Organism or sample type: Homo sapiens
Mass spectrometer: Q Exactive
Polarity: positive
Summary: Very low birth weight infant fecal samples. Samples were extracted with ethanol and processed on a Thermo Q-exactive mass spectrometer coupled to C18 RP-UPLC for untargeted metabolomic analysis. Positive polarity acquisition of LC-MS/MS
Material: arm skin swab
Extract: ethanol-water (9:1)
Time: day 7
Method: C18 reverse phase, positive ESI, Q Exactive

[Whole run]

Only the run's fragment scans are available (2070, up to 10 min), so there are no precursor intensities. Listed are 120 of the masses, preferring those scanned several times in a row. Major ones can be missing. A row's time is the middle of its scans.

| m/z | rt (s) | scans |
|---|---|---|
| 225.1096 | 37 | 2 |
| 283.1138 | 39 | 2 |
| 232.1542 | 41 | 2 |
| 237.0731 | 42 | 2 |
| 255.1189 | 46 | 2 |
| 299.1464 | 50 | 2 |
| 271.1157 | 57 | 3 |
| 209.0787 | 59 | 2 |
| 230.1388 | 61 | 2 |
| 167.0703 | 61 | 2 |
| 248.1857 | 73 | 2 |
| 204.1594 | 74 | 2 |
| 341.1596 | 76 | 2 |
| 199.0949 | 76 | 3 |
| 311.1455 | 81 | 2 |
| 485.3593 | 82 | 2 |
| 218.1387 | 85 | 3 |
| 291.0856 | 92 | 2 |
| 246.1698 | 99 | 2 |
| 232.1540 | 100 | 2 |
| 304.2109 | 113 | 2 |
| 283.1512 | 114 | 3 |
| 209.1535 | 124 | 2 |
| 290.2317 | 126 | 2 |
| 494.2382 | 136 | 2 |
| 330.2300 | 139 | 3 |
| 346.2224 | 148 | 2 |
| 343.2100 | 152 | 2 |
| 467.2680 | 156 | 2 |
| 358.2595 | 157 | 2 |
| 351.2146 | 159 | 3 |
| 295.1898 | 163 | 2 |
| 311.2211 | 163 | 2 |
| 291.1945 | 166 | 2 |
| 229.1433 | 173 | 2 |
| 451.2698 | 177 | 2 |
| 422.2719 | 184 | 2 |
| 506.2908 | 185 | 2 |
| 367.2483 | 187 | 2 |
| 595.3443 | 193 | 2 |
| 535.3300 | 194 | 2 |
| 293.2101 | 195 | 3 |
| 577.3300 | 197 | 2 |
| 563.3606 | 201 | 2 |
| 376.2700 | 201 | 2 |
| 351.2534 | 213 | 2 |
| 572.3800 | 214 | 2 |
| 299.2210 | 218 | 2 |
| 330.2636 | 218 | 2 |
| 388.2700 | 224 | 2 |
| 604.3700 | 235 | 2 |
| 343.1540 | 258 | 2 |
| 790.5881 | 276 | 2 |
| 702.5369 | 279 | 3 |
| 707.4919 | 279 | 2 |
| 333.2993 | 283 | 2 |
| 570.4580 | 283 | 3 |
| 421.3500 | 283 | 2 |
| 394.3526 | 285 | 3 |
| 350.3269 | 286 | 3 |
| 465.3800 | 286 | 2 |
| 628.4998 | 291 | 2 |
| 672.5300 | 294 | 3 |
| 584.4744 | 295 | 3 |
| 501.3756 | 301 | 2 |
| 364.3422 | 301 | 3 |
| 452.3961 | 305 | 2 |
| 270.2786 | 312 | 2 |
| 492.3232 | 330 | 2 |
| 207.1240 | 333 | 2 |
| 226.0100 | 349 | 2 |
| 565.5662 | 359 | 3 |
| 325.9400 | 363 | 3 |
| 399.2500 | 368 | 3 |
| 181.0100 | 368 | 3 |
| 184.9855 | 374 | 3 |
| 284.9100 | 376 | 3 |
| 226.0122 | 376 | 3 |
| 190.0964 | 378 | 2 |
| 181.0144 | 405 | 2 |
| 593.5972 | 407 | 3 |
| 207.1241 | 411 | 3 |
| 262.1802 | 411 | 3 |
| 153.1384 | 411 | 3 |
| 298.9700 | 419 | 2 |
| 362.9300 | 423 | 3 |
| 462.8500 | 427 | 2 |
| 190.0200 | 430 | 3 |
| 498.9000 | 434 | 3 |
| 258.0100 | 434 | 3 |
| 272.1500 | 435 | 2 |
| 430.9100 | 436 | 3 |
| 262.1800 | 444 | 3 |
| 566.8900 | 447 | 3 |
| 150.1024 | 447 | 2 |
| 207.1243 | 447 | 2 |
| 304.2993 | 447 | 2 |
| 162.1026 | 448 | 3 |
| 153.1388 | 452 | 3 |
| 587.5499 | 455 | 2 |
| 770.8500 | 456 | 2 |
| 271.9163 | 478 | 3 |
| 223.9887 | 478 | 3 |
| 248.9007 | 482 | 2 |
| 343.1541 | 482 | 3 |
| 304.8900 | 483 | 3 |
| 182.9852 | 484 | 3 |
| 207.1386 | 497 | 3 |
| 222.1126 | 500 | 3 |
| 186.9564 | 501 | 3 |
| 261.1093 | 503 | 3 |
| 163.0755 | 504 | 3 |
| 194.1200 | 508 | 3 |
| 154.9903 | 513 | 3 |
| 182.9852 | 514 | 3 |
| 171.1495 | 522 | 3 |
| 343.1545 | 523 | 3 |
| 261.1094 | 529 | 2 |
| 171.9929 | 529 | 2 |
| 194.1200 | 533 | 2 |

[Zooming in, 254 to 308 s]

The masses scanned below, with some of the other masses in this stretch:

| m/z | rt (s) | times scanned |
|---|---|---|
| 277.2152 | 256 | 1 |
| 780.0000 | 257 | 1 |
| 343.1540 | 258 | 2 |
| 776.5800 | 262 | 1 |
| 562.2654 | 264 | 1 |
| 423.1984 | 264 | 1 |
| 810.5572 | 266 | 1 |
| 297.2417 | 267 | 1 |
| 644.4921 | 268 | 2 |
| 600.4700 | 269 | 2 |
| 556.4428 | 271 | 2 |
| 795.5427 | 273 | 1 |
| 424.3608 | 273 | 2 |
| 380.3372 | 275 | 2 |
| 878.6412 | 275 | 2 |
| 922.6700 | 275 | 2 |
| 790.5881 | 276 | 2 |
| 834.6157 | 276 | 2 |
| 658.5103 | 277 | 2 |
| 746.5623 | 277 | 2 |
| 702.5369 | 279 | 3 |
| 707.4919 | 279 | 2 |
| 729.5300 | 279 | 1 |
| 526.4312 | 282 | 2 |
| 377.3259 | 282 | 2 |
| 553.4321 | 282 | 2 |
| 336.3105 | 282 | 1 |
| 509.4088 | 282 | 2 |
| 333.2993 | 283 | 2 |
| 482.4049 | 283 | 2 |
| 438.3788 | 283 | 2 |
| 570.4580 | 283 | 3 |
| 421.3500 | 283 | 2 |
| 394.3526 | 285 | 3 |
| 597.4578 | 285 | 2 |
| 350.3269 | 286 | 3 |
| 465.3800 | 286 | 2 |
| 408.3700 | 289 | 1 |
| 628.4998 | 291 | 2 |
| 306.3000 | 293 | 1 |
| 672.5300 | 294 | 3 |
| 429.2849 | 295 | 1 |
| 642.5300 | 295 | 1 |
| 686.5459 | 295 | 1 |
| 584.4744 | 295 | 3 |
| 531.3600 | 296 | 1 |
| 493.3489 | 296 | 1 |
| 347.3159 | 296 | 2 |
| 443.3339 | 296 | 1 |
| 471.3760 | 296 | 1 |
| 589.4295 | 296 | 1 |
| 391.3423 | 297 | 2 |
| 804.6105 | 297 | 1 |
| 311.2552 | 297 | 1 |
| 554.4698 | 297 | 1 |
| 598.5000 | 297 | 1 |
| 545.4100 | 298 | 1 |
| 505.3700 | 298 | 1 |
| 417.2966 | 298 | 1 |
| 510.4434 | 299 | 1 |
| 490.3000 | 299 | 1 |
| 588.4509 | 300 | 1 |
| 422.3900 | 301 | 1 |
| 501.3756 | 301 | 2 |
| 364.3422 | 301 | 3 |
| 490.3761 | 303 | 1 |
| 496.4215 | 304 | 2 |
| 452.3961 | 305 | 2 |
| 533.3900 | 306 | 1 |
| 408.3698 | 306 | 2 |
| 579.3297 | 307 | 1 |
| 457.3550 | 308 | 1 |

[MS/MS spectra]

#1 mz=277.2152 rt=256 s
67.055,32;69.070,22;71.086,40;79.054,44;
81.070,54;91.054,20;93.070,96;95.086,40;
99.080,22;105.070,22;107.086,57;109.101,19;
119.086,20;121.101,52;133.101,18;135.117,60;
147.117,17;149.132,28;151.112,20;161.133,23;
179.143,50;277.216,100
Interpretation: Composition C18H29O2+; not identified further. (p = 1.00).
Peaks: 277.216 precursor | 179.143 C12H19O+ loss of C6H10O | 161.133 C12H17+ | 151.112 C10H15O+ | 149.132 C11H17+ | 147.117 C11H15+ | 135.117 C10H15+ | 133.101 C10H13+ | 121.101 C9H13+ | 119.086 C9H11+ | 109.101 C8H13+ | 107.086 C8H11+ | 105.070 C8H9+ | 99.080 C6H11O+ | 95.086 C7H11+ | 93.070 C7H9+ | 91.054 C7H7+ | 81.070 C6H9+ | 79.054 C6H7+ | 71.086 C5H11+ | 69.070 C5H9+ | 67.055 C5H7+

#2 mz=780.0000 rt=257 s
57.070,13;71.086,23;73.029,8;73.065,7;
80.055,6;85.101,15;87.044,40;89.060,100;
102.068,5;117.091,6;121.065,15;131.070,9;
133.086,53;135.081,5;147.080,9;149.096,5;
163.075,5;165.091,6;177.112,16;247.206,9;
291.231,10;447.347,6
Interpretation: Small ions: 89.060 C4H9O2+, 87.044 C4H7O2+, 85.101 C6H13+, 73.029 C3H5O2+, 71.086 C5H11+, 57.070 C4H9+. Formula: undetermined. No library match.

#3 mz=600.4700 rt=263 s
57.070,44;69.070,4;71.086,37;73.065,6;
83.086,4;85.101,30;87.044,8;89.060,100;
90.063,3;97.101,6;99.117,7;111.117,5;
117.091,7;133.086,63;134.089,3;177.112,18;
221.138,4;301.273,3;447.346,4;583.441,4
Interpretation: Level 2: Polidocanol | C30H62O10 | [M+NH4]+ | CCCCCCCCCCCCOCCOCCOCCOCCOCCOCCOCCOCCOCCO Branching and double-bond position are not determined by this spectrum. (Organic oxygen compounds > Organooxygen compounds).
Peaks: 583.441 C30H63O10+ loss of NH3 | 301.273 C18H37O3+ | 221.138 C10H21O5+ | 177.112 C8H17O4+ | 133.086 C6H13O3+ | 117.091 C6H13O2+ | 111.117 C8H15+ | 99.117 C7H15+ | 97.101 C7H13+ | 89.060 C4H9O2+ | 87.044 C4H7O2+ | 85.101 C6H13+ | 83.086 C6H11+ | 73.065 C4H9O+ | 71.086 C5H11+ | 69.070 C5H9+ | 57.070 C4H9+

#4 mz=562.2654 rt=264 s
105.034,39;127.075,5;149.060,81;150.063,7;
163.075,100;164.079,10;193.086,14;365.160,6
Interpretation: Likely formula C29H36O10 ([M+NH4]+, ion C29H40NO10+). (p = 0.90).
Peaks: 365.160 C19H25O7+ | 193.086 C11H13O3+ | 163.075 C10H11O2+ | 149.060 C9H9O2+ | 127.075 C7H11O2+ | 105.034 C7H5O+

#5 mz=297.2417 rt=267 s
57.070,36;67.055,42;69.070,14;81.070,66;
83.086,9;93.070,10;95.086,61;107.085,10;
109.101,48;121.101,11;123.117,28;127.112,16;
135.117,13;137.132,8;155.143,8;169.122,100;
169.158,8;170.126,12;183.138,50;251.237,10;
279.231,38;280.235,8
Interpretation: Composition C18H33O3+; not identified further. (p = 1.00).
Peaks: 279.231 C18H31O2+ loss of H2O | 251.237 C17H31O+ loss of CH2O2 | 183.138 C11H19O2+ | 169.158 C11H21O+ | 169.122 C10H17O2+ | 155.143 C10H19O+ | 137.132 C10H17+ | 135.117 C10H15+ | 127.112 C8H15O+ | 123.117 C9H15+ | 121.101 C9H13+ | 109.101 C8H13+ | 107.085 C8H11+ | 95.086 C7H11+ | 93.070 C7H9+ | 83.086 C6H11+ | 81.070 C6H9+ | 69.070 C5H9+ | 67.055 C5H7+ | 57.070 C4H9+

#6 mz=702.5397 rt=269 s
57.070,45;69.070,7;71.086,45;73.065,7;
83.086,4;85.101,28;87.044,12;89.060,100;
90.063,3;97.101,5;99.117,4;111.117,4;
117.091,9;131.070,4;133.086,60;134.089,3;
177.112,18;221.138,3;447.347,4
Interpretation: Likely formula C35H72O12 ([M+NH4]+, ion C35H76NO12+). (p = 0.96). Likely class: Organooxygen compounds.
Peaks: 177.112 C8H17O4+ | 133.086 C6H13O3+ | 117.091 C6H13O2+ | 111.117 C8H15+ | 97.101 C7H13+ | 89.060 C4H9O2+ | 87.044 C4H7O2+ | 85.101 C6H13+ | 73.065 C4H9O+ | 71.086 C5H11+ | 69.070 C5H9+ | 57.070 C4H9+

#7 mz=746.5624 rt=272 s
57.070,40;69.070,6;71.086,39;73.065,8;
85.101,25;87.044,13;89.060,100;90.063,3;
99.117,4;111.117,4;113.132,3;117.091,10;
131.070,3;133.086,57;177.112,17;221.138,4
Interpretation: Likely formula C37H76O13 ([M+NH4]+, ion C37H80NO13+). (p = 0.98). Likely class: Organooxygen compounds.
Peaks: 177.112 C8H17O4+ | 133.086 C6H13O3+ | 117.091 C6H13O2+ | 111.117 C8H15+ | 89.060 C4H9O2+ | 87.044 C4H7O2+ | 85.101 C6H13+ | 73.065 C4H9O+ | 71.086 C5H11+ | 69.070 C5H9+ | 57.070 C4H9+

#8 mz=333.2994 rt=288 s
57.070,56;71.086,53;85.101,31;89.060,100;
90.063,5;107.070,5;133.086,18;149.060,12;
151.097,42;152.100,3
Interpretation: [M+H]+ of C19H40O4; a weak lead is 2-[2-(2-tridecoxyethoxy)ethoxy]ethanol, CCCCCCCCCCCCCOCCOCCOCCO or something close to it. (p = 0.65). Likely class: Organooxygen compounds.
Peaks: 151.097 C6H15O4+ | 107.070 C4H11O3+ | 85.101 C6H13+ | 71.086 C5H11+ | 57.070 C4H9+

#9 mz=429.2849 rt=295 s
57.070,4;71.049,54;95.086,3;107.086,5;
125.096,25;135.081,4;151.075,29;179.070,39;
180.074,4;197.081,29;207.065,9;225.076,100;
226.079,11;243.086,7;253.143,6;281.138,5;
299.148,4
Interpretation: Likely formula C23H40O7 ([M+H]+, ion C23H41O7+). (p = 0.89).
Peaks: 253.143 C14H21O4+ | 243.086 C11H15O6+ | 225.076 C11H13O5+ | 207.065 C11H11O4+ | 197.081 C10H13O4+ | 179.070 C10H11O3+ | 151.075 C9H11O2+ | 135.081 C9H11O+ | 107.086 C8H11+ | 71.049 C4H7O+ | 57.070 C4H9+

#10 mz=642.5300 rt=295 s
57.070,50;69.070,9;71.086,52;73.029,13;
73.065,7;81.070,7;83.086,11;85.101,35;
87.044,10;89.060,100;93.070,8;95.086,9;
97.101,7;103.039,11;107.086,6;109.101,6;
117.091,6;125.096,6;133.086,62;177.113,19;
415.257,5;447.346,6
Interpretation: Best ion formula, uncertain: C37H72NO7+. This spectrum alone may not be enough to confirm it. (p = 0.54).
Peaks: 117.091 C6H13O2+ | 109.101 C8H13+ | 107.086 C8H11+ | 103.039 C4H7O3+ | 97.101 C7H13+ | 95.086 C7H11+ | 93.070 C7H9+ | 87.044 C4H7O2+ | 85.101 C6H13+ | 83.086 C6H11+ | 81.070 C6H9+ | 73.065 C4H9O+ | 73.029 C3H5O2+ | 71.086 C5H11+ | 69.070 C5H9+ | 57.070 C4H9+

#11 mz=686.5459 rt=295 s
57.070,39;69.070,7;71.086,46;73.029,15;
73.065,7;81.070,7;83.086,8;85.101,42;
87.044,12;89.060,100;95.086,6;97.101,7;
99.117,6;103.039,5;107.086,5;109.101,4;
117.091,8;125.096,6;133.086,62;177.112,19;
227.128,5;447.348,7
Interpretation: [M+NH4]+ of C35H72O11; a weak lead is CCCCCCCCCCCCCCCOCCOCCOCCOCCOCCOCCOCCOCCOCCOCCO or something close to it. (p = 0.53). Likely class: Organooxygen compounds.
Candidates for C35H72O11 [M+NH4]+, with the chance of each: 0.40 CCCCCCCCCCCCCCCOCCOCCOCCOCCOCCOCCOCCOCCOCCOCCO | 0.60 not listed
Peaks: 227.128 C12H19O4+ | 177.112 C8H17O4+ | 133.086 C6H13O3+ | 117.091 C6H13O2+ | 109.101 C8H13+ | 107.086 C8H11+ | 103.039 C4H7O3+ | 99.117 C7H15+ | 97.101 C7H13+ | 95.086 C7H11+ | 89.060 C4H9O2+ | 87.044 C4H7O2+ | 85.101 C6H13+ | 83.086 C6H11+ | 81.070 C6H9+ | 73.065 C4H9O+ | 73.029 C3H5O2+ | 71.086 C5H11+ | 69.070 C5H9+ | 57.070 C4H9+

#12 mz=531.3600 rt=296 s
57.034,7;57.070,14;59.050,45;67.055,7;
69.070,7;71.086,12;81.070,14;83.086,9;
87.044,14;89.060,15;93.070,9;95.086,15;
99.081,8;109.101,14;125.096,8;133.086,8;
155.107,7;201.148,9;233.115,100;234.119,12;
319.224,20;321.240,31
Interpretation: Small ions: 109.101 C8H13+, 95.086 C7H11+, 93.070 C7H9+, 89.060 C4H9O2+, 87.044 C4H7O2+, 83.086 C6H11+, 81.070 C6H9+, 71.086 C5H11+, 69.070 C5H9+, 67.055 C5H7+, 59.050 C3H7O+, 57.070 C4H9+, 57.034 C3H5O+. Formula: undetermined. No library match.

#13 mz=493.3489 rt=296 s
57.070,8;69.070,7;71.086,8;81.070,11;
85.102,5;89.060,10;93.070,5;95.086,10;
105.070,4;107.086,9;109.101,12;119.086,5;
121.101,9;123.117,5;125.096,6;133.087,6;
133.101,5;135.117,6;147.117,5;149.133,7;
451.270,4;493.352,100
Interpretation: Small ions: 149.133 C11H17+, 147.117 C11H15+, 135.117 C10H15+, 133.101 C10H13+, 133.087 C6H13O3+, 123.117 C9H15+, 121.101 C9H13+, 119.086 C9H11+, 109.101 C8H13+, 107.086 C8H11+, 105.070 C8H9+, 95.086 C7H11+, 93.070 C7H9+, 89.060 C4H9O2+, 85.102 C6H13+, 81.070 C6H9+, 71.086 C5H11+, 69.070 C5H9+, 57.070 C4H9+. Tentative formulas, best first: C29H49O6+, score 0.40. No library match.

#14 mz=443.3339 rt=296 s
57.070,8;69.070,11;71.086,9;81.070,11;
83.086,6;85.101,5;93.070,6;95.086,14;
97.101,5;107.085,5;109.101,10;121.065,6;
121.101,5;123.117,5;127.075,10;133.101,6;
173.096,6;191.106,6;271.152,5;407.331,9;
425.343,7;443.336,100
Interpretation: Best ion formula, uncertain: C23H48NaO6+. Another ion of the same compound would help confirm this. (p = 0.57).
Peaks: 443.336 precursor | 271.152 C12H24NaO5+ | 133.101 C10H13+ | 127.075 C7H11O2+ | 123.117 C9H15+ | 121.101 C9H13+ | 121.065 C8H9O+ | 109.101 C8H13+ | 107.085 C8H11+ | 97.101 C7H13+ | 95.086 C7H11+ | 93.070 C7H9+ | 85.101 C6H13+ | 83.086 C6H11+ | 81.070 C6H9+ | 71.086 C5H11+ | 69.070 C5H9+ | 57.070 C4H9+

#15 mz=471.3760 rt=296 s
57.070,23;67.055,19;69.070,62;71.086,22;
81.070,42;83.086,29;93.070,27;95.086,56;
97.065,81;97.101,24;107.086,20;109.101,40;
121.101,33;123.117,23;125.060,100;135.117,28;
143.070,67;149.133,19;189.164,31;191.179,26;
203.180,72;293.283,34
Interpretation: Small ions: 149.133 C11H17+, 135.117 C10H15+, 123.117 C9H15+, 121.101 C9H13+, 109.101 C8H13+, 107.086 C8H11+, 97.101 C7H13+, 95.086 C7H11+, 93.070 C7H9+, 83.086 C6H11+, 81.070 C6H9+, 71.086 C5H11+, 69.070 C5H9+, 67.055 C5H7+, 57.070 C4H9+. Tentative formulas, best first: C26H51N2O5+, score 0.21. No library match.

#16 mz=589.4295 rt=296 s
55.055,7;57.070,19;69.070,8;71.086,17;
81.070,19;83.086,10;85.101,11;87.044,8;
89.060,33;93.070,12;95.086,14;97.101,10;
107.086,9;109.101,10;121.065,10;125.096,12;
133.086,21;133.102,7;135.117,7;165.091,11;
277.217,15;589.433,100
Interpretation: Small ions: 135.117 C10H15+, 133.102 C10H13+, 109.101 C8H13+, 107.086 C8H11+, 97.101 C7H13+, 95.086 C7H11+, 93.070 C7H9+, 89.060 C4H9O2+, 87.044 C4H7O2+, 85.101 C6H13+, 83.086 C6H11+, 81.070 C6H9+, 71.086 C5H11+, 69.070 C5H9+, 57.070 C4H9+, 55.055 C4H7+. Tentative formulas, best first: C32H61O9+, score 0.45. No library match.

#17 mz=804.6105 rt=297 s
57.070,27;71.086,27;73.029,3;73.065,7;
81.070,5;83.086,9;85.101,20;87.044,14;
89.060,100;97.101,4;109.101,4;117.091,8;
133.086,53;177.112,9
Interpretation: [M+NH4]+ of C40H82O14; a weak lead is CCCCCCCCCCCCCCOCCOCCOCCOCCOCCOCCOCCOCCOCCOCCOCCOCCOCCO or something close to it. (p = 0.51). Likely class: Organooxygen compounds.
Candidates for C40H82O14 [M+NH4]+, with the chance of each: 0.37 CCCCCCCCCCCCCCOCCOCCOCCOCCOCCOCCOCCOCCOCCOCCOCCOCCOCCO | 0.63 not listed
Peaks: 177.112 C8H17O4+ | 133.086 C6H13O3+ | 117.091 C6H13O2+ | 89.060 C4H9O2+ | 87.044 C4H7O2+ | 85.101 C6H13+ | 83.086 C6H11+ | 81.070 C6H9+ | 73.065 C4H9O+ | 71.086 C5H11+ | 57.070 C4H9+

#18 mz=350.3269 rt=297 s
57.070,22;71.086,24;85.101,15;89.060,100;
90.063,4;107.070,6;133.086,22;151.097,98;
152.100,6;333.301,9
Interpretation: Appears at about the same time as scan 8, and together they fit one molecule, C19H40O4, as [M+H]+ there and [M+NH4]+ here. [M+NH4]+ of C19H40O4; a weak lead is 2-[2-(2-tridecoxyethoxy)ethoxy]ethanol, CCCCCCCCCCCCCOCCOCCOCCO or something close to it. (p = 0.59).
Peaks: 333.301 C19H41O4+ loss of NH3 | 151.097 C6H15O4+ | 107.070 C4H11O3+ | 85.101 C6H13+ | 71.086 C5H11+ | 57.070 C4H9+

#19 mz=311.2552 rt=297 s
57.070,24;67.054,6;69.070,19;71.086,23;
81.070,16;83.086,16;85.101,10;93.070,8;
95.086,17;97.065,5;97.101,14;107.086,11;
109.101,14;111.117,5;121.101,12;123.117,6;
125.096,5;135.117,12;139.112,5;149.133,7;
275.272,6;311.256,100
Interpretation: Composition C19H35O3+; not identified further. (p = 1.00).
Peaks: 311.256 precursor | 149.133 C11H17+ | 139.112 C9H15O+ | 135.117 C10H15+ | 123.117 C9H15+ | 121.101 C9H13+ | 111.117 C8H15+ | 109.101 C8H13+ | 107.086 C8H11+ | 97.101 C7H13+ | 97.065 C6H9O+ | 95.086 C7H11+ | 93.070 C7H9+ | 85.101 C6H13+ | 83.086 C6H11+ | 81.070 C6H9+ | 71.086 C5H11+ | 69.070 C5H9+ | 67.054 C5H7+ | 57.070 C4H9+

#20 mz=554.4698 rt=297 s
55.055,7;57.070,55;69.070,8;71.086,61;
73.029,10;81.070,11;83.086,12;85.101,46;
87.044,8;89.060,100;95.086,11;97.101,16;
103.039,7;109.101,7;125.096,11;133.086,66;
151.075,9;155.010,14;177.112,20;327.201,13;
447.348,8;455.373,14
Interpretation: Small ions: 109.101 C8H13+, 103.039 C4H7O3+, 97.101 C7H13+, 95.086 C7H11+, 89.060 C4H9O2+, 87.044 C4H7O2+, 85.101 C6H13+, 83.086 C6H11+, 81.070 C6H9+, 73.029 C3H5O2+, 71.086 C5H11+, 69.070 C5H9+, 57.070 C4H9+, 55.055 C4H7+. Formula: undetermined. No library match.

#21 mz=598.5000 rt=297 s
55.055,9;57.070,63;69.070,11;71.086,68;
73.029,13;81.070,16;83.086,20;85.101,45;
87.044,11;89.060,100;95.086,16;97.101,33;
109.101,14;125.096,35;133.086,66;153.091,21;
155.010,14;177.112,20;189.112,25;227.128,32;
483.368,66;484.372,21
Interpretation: Small ions: 109.101 C8H13+, 97.101 C7H13+, 95.086 C7H11+, 89.060 C4H9O2+, 87.044 C4H7O2+, 85.101 C6H13+, 83.086 C6H11+, 81.070 C6H9+, 73.029 C3H5O2+, 71.086 C5H11+, 69.070 C5H9+, 57.070 C4H9+, 55.055 C4H7+. Formula: undetermined. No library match.

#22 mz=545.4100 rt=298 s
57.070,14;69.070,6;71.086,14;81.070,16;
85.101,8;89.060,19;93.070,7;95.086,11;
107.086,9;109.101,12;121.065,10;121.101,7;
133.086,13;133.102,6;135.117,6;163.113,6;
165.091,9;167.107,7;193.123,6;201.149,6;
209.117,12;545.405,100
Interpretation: Small ions: 163.113 C11H15O+, 135.117 C10H15+, 133.102 C10H13+, 121.101 C9H13+, 109.101 C8H13+, 107.086 C8H11+, 95.086 C7H11+, 93.070 C7H9+, 89.060 C4H9O2+, 85.101 C6H13+, 81.070 C6H9+, 71.086 C5H11+, 69.070 C5H9+, 57.070 C4H9+. Formula: undetermined. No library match.

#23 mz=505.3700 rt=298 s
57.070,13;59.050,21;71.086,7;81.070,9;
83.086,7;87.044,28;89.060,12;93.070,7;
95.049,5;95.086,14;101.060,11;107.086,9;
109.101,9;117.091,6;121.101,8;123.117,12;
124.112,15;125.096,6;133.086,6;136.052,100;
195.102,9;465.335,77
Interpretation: Small ions: 124.112 C8H14N+, 123.117 C9H15+, 121.101 C9H13+, 109.101 C8H13+, 107.086 C8H11+, 95.086 C7H11+, 93.070 C7H9+, 89.060 C4H9O2+, 87.044 C4H7O2+, 83.086 C6H11+, 81.070 C6H9+, 71.086 C5H11+, 59.050 C3H7O+, 57.070 C4H9+. Formula: undetermined. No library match.

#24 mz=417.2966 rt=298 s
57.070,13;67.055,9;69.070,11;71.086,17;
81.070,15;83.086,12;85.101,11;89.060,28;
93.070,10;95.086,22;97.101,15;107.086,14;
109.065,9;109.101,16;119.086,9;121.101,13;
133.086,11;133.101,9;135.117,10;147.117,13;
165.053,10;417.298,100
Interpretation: Likely formula C24H42O4 ([M+Na]+, ion C24H42NaO4+). (p = 0.75).
Peaks: 417.298 precursor | 165.053 C7H10NaO3+ | 147.117 C11H15+ | 135.117 C10H15+ | 133.101 C10H13+ | 121.101 C9H13+ | 119.086 C9H11+ | 109.101 C8H13+ | 109.065 C7H9O+ | 107.086 C8H11+ | 97.101 C7H13+ | 95.086 C7H11+ | 93.070 C7H9+ | 85.101 C6H13+ | 83.086 C6H11+ | 81.070 C6H9+ | 71.086 C5H11+ | 69.070 C5H9+ | 67.055 C5H7+ | 57.070 C4H9+

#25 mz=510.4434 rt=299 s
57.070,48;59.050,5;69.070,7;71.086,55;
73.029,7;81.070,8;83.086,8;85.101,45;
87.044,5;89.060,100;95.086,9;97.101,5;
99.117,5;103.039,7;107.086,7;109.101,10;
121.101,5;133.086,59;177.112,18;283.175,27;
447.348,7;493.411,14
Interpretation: Small ions: 121.101 C9H13+, 109.101 C8H13+, 107.086 C8H11+, 103.039 C4H7O3+, 97.101 C7H13+, 95.086 C7H11+, 89.060 C4H9O2+, 85.101 C6H13+, 83.086 C6H11+, 81.070 C6H9+, 73.029 C3H5O2+, 71.086 C5H11+, 69.070 C5H9+, 57.070 C4H9+. Formula: undetermined. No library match.

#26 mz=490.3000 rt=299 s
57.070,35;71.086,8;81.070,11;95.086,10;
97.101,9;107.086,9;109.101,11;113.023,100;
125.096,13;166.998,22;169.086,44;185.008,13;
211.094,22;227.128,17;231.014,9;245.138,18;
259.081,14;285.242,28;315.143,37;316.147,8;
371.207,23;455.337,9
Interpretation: Likely formula C24H40O9 ([M+NH4]+, ion C24H44NO9+). A better scan would help confirm this. (p = 0.86).
Peaks: 371.207 C19H31O7+ | 315.143 C15H23O7+ | 285.242 C17H33O3+ | 259.081 C11H15O7+ | 245.138 C12H21O5+ | 231.014 C8H7O8+ | 227.128 C12H19O4+ | 185.008 C7H5O6+ | 169.086 C9H13O3+ | 113.023 C5H5O3+ | 109.101 C8H13+ | 107.086 C8H11+ | 97.101 C7H13+ | 95.086 C7H11+ | 81.070 C6H9+ | 71.086 C5H11+ | 57.070 C4H9+

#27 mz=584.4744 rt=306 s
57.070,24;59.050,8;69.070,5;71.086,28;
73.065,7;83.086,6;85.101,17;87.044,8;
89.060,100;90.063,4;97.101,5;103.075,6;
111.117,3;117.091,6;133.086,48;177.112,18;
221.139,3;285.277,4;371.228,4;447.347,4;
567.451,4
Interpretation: [M+NH4]+ of C30H62O9; a weak lead is CCCCCCCCCCCCCCOCCOCCOCCOCCOCCOCCOCCOCCO or something close to it. (p = 0.59).
Peaks: 371.228 C16H35O9+ | 285.277 C18H37O2+ | 177.112 C8H17O4+ | 133.086 C6H13O3+ | 117.091 C6H13O2+ | 103.075 C5H11O2+ | 97.101 C7H13+ | 89.060 C4H9O2+ | 87.044 C4H7O2+ | 85.101 C6H13+ | 83.086 C6H11+ | 73.065 C4H9O+ | 71.086 C5H11+ | 69.070 C5H9+ | 59.050 C3H7O+ | 57.070 C4H9+

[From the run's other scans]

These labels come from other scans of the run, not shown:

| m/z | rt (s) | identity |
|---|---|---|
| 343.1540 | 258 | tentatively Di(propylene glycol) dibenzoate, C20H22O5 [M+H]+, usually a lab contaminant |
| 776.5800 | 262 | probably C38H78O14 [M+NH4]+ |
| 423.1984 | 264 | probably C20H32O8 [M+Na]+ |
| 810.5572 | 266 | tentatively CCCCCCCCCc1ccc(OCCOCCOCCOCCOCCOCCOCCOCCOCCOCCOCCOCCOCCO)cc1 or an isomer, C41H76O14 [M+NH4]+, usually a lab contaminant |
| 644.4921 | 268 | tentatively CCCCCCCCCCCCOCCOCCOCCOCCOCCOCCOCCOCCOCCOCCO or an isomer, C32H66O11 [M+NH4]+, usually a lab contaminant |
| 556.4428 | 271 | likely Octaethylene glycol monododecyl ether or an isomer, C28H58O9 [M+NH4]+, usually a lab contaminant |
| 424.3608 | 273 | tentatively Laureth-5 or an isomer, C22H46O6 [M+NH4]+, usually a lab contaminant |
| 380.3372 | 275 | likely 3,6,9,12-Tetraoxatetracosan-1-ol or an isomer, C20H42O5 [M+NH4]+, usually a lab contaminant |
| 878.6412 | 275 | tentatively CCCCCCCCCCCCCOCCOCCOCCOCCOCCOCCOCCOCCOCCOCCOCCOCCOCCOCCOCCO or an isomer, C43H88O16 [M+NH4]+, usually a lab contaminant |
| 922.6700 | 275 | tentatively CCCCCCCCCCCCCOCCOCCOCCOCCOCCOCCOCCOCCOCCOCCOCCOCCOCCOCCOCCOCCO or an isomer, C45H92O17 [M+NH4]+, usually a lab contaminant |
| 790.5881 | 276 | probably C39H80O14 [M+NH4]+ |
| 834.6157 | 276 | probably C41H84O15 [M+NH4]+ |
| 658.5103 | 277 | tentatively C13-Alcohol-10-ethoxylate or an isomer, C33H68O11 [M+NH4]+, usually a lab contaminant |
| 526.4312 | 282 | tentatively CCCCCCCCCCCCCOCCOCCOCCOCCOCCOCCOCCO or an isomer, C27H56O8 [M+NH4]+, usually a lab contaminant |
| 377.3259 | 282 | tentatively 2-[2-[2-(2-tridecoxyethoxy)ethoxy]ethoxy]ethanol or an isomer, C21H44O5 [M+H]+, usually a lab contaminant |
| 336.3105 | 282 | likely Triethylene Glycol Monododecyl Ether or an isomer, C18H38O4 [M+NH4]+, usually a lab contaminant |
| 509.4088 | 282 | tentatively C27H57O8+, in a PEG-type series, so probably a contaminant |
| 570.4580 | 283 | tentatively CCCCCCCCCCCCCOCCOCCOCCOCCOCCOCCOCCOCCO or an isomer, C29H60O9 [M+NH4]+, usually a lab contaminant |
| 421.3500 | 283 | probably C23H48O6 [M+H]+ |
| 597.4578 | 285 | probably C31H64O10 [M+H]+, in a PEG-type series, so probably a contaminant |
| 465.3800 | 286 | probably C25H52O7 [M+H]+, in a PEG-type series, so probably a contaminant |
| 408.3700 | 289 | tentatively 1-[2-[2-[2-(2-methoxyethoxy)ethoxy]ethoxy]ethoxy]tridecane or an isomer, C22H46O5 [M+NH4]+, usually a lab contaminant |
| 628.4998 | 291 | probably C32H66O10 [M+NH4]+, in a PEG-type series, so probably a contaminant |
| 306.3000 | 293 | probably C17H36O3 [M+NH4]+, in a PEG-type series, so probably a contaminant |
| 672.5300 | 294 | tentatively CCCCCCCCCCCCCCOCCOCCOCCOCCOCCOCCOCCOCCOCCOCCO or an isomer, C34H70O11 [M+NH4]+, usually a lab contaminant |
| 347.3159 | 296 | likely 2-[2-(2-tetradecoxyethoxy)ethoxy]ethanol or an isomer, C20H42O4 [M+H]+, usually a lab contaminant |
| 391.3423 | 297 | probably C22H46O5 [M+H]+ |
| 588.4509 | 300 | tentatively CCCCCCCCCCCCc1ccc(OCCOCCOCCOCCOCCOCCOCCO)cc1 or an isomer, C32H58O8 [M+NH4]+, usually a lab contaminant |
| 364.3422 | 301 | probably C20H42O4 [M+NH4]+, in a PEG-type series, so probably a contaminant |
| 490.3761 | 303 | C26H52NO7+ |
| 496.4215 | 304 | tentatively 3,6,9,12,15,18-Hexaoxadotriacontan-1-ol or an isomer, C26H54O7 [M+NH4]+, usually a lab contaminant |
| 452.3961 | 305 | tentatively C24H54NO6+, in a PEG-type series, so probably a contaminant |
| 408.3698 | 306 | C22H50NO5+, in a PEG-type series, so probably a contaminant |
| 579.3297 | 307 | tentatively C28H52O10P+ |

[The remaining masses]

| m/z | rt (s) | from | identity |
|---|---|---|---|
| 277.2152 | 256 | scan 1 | C18H29O2+ |
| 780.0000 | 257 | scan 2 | no label |
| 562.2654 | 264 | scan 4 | probably C29H36O10 [M+NH4]+ |
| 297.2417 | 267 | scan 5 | C18H33O3+ |
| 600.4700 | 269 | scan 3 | putatively Polidocanol or an isomer, C30H62O10 [M+NH4]+, usually a lab contaminant |
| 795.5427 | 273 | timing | probably [M+Na]+ of the molecule that gives 790.5881 (C39H80O14) |
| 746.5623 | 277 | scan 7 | probably C37H76O13 [M+NH4]+ |
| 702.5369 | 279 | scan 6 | probably C35H72O12 [M+NH4]+ |
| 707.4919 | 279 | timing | probably [M+Na]+ of the molecule that gives 702.5369 (C35H72O12) |
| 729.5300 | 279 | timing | probably [M+H]+ of the molecule that gives 746.5623 (C37H76O13) |
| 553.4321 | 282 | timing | probably [M+H]+ of the molecule that gives 570.4580 (tentatively CCCCCCCCCCCCCOCCOCCOCCOCCOCCOCCOCCOCCO or an isomer), usually a lab contaminant |
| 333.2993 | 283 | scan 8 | tentatively 2-[2-(2-tridecoxyethoxy)ethoxy]ethanol or an isomer, C19H40O4 [M+H]+, usually a lab contaminant |
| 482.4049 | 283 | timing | probably [M+NH4]+ of the molecule that gives 465.3800 (C25H52O7), in a PEG-type series, so probably a contaminant |
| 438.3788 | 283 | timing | probably [M+NH4]+ of the molecule that gives 421.3500 (C23H48O6) |
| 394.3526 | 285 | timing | probably [M+NH4]+ of the molecule that gives 377.3259 (C21H44O5), usually a lab contaminant |
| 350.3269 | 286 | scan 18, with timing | probably [M+NH4]+ of the molecule that gives 333.2993 (tentatively 2-[2-(2-tridecoxyethoxy)ethoxy]ethanol or an isomer), usually a lab contaminant |
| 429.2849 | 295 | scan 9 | probably C23H40O7 [M+H]+ |
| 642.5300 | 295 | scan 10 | tentatively C37H72NO7+ |
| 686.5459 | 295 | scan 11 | tentatively CCCCCCCCCCCCCCCOCCOCCOCCOCCOCCOCCOCCOCCOCCOCCO or an isomer, C35H72O11 [M+NH4]+, usually a lab contaminant |
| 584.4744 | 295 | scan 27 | tentatively CCCCCCCCCCCCCCOCCOCCOCCOCCOCCOCCOCCOCCO or an isomer, C30H62O9 [M+NH4]+, usually a lab contaminant |
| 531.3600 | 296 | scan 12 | no label |
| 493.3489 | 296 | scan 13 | no label |
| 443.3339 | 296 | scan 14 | tentatively C23H48NaO6+ |
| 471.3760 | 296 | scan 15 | no label |
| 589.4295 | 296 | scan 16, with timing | probably [M+Na]+ of the molecule that gives 584.4744 (tentatively CCCCCCCCCCCCCCOCCOCCOCCOCCOCCOCCOCCOCCO or an isomer), usually a lab contaminant |
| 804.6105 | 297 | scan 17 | tentatively CCCCCCCCCCCCCCOCCOCCOCCOCCOCCOCCOCCOCCOCCOCCOCCOCCOCCO or an isomer, C40H82O14 [M+NH4]+, usually a lab contaminant |
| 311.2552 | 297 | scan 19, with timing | C19H35O3+, though it may just be [M+Na]+ of the molecule that gives 306.3000 (C17H36O3) |
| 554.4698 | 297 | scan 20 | no label |
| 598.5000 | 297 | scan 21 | no label |
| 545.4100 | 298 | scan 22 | no label |
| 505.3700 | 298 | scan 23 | no label |
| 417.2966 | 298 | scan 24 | probably C24H42O4 [M+Na]+ |
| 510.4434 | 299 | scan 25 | no label |
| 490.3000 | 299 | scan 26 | probably C24H40O9 [M+NH4]+ |
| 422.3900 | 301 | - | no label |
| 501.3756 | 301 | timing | probably [M+Na]+ of the molecule that gives 496.4215 (tentatively 3,6,9,12,15,18-Hexaoxadotriacontan-1-ol or an isomer), usually a lab contaminant |
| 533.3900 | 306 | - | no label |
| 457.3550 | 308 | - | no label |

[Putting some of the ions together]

- At 276 s, 2 masses probably come from one molecule, C39H80O14: 790.5881 [M+NH4]+ and 795.5427 [M+Na]+.
- At 277 s, 2 masses probably come from one molecule, C37H76O13: 746.5623 [M+NH4]+ and 729.5300 [M+H]+.
- At 279 s, 2 masses probably come from one molecule, C35H72O12: 702.5369 [M+NH4]+ and 707.4919 [M+Na]+.
- At 282 s, 2 masses probably come from one molecule, tentatively 2-[2-[2-(2-tridecoxyethoxy)ethoxy]ethoxy]ethanol or an isomer (C21H44O5), usually a lab contaminant: 377.3259 [M+H]+ and 394.3526 [M+NH4]+.
- At 283 s, 2 masses probably come from one molecule, tentatively 2-[2-(2-tridecoxyethoxy)ethoxy]ethanol or an isomer (C19H40O4), usually a lab contaminant: 333.2993 [M+H]+ and 350.3269 [M+NH4]+.
- At 283 s, 2 masses probably come from one molecule, tentatively CCCCCCCCCCCCCOCCOCCOCCOCCOCCOCCOCCOCCO or an isomer (C29H60O9), usually a lab contaminant: 570.4580 [M+NH4]+ and 553.4321 [M+H]+.
- At 283 s, 2 masses probably come from one molecule, C23H48O6: 421.3500 [M+H]+ and 438.3788 [M+NH4]+.
- At 286 s, 2 masses probably come from one molecule, C25H52O7, in a PEG-type series, so probably a contaminant: 465.3800 [M+H]+ and 482.4049 [M+NH4]+.
- At 295 s, 2 masses probably come from one molecule, tentatively CCCCCCCCCCCCCCOCCOCCOCCOCCOCCOCCOCCOCCO or an isomer (C30H62O9), usually a lab contaminant: 584.4744 [M+NH4]+ and 589.4295 [M+Na]+.
- At 304 s, 2 masses probably come from one molecule, tentatively 3,6,9,12,15,18-Hexaoxadotriacontan-1-ol or an isomer (C26H54O7), usually a lab contaminant: 496.4215 [M+NH4]+ and 501.3756 [M+Na]+.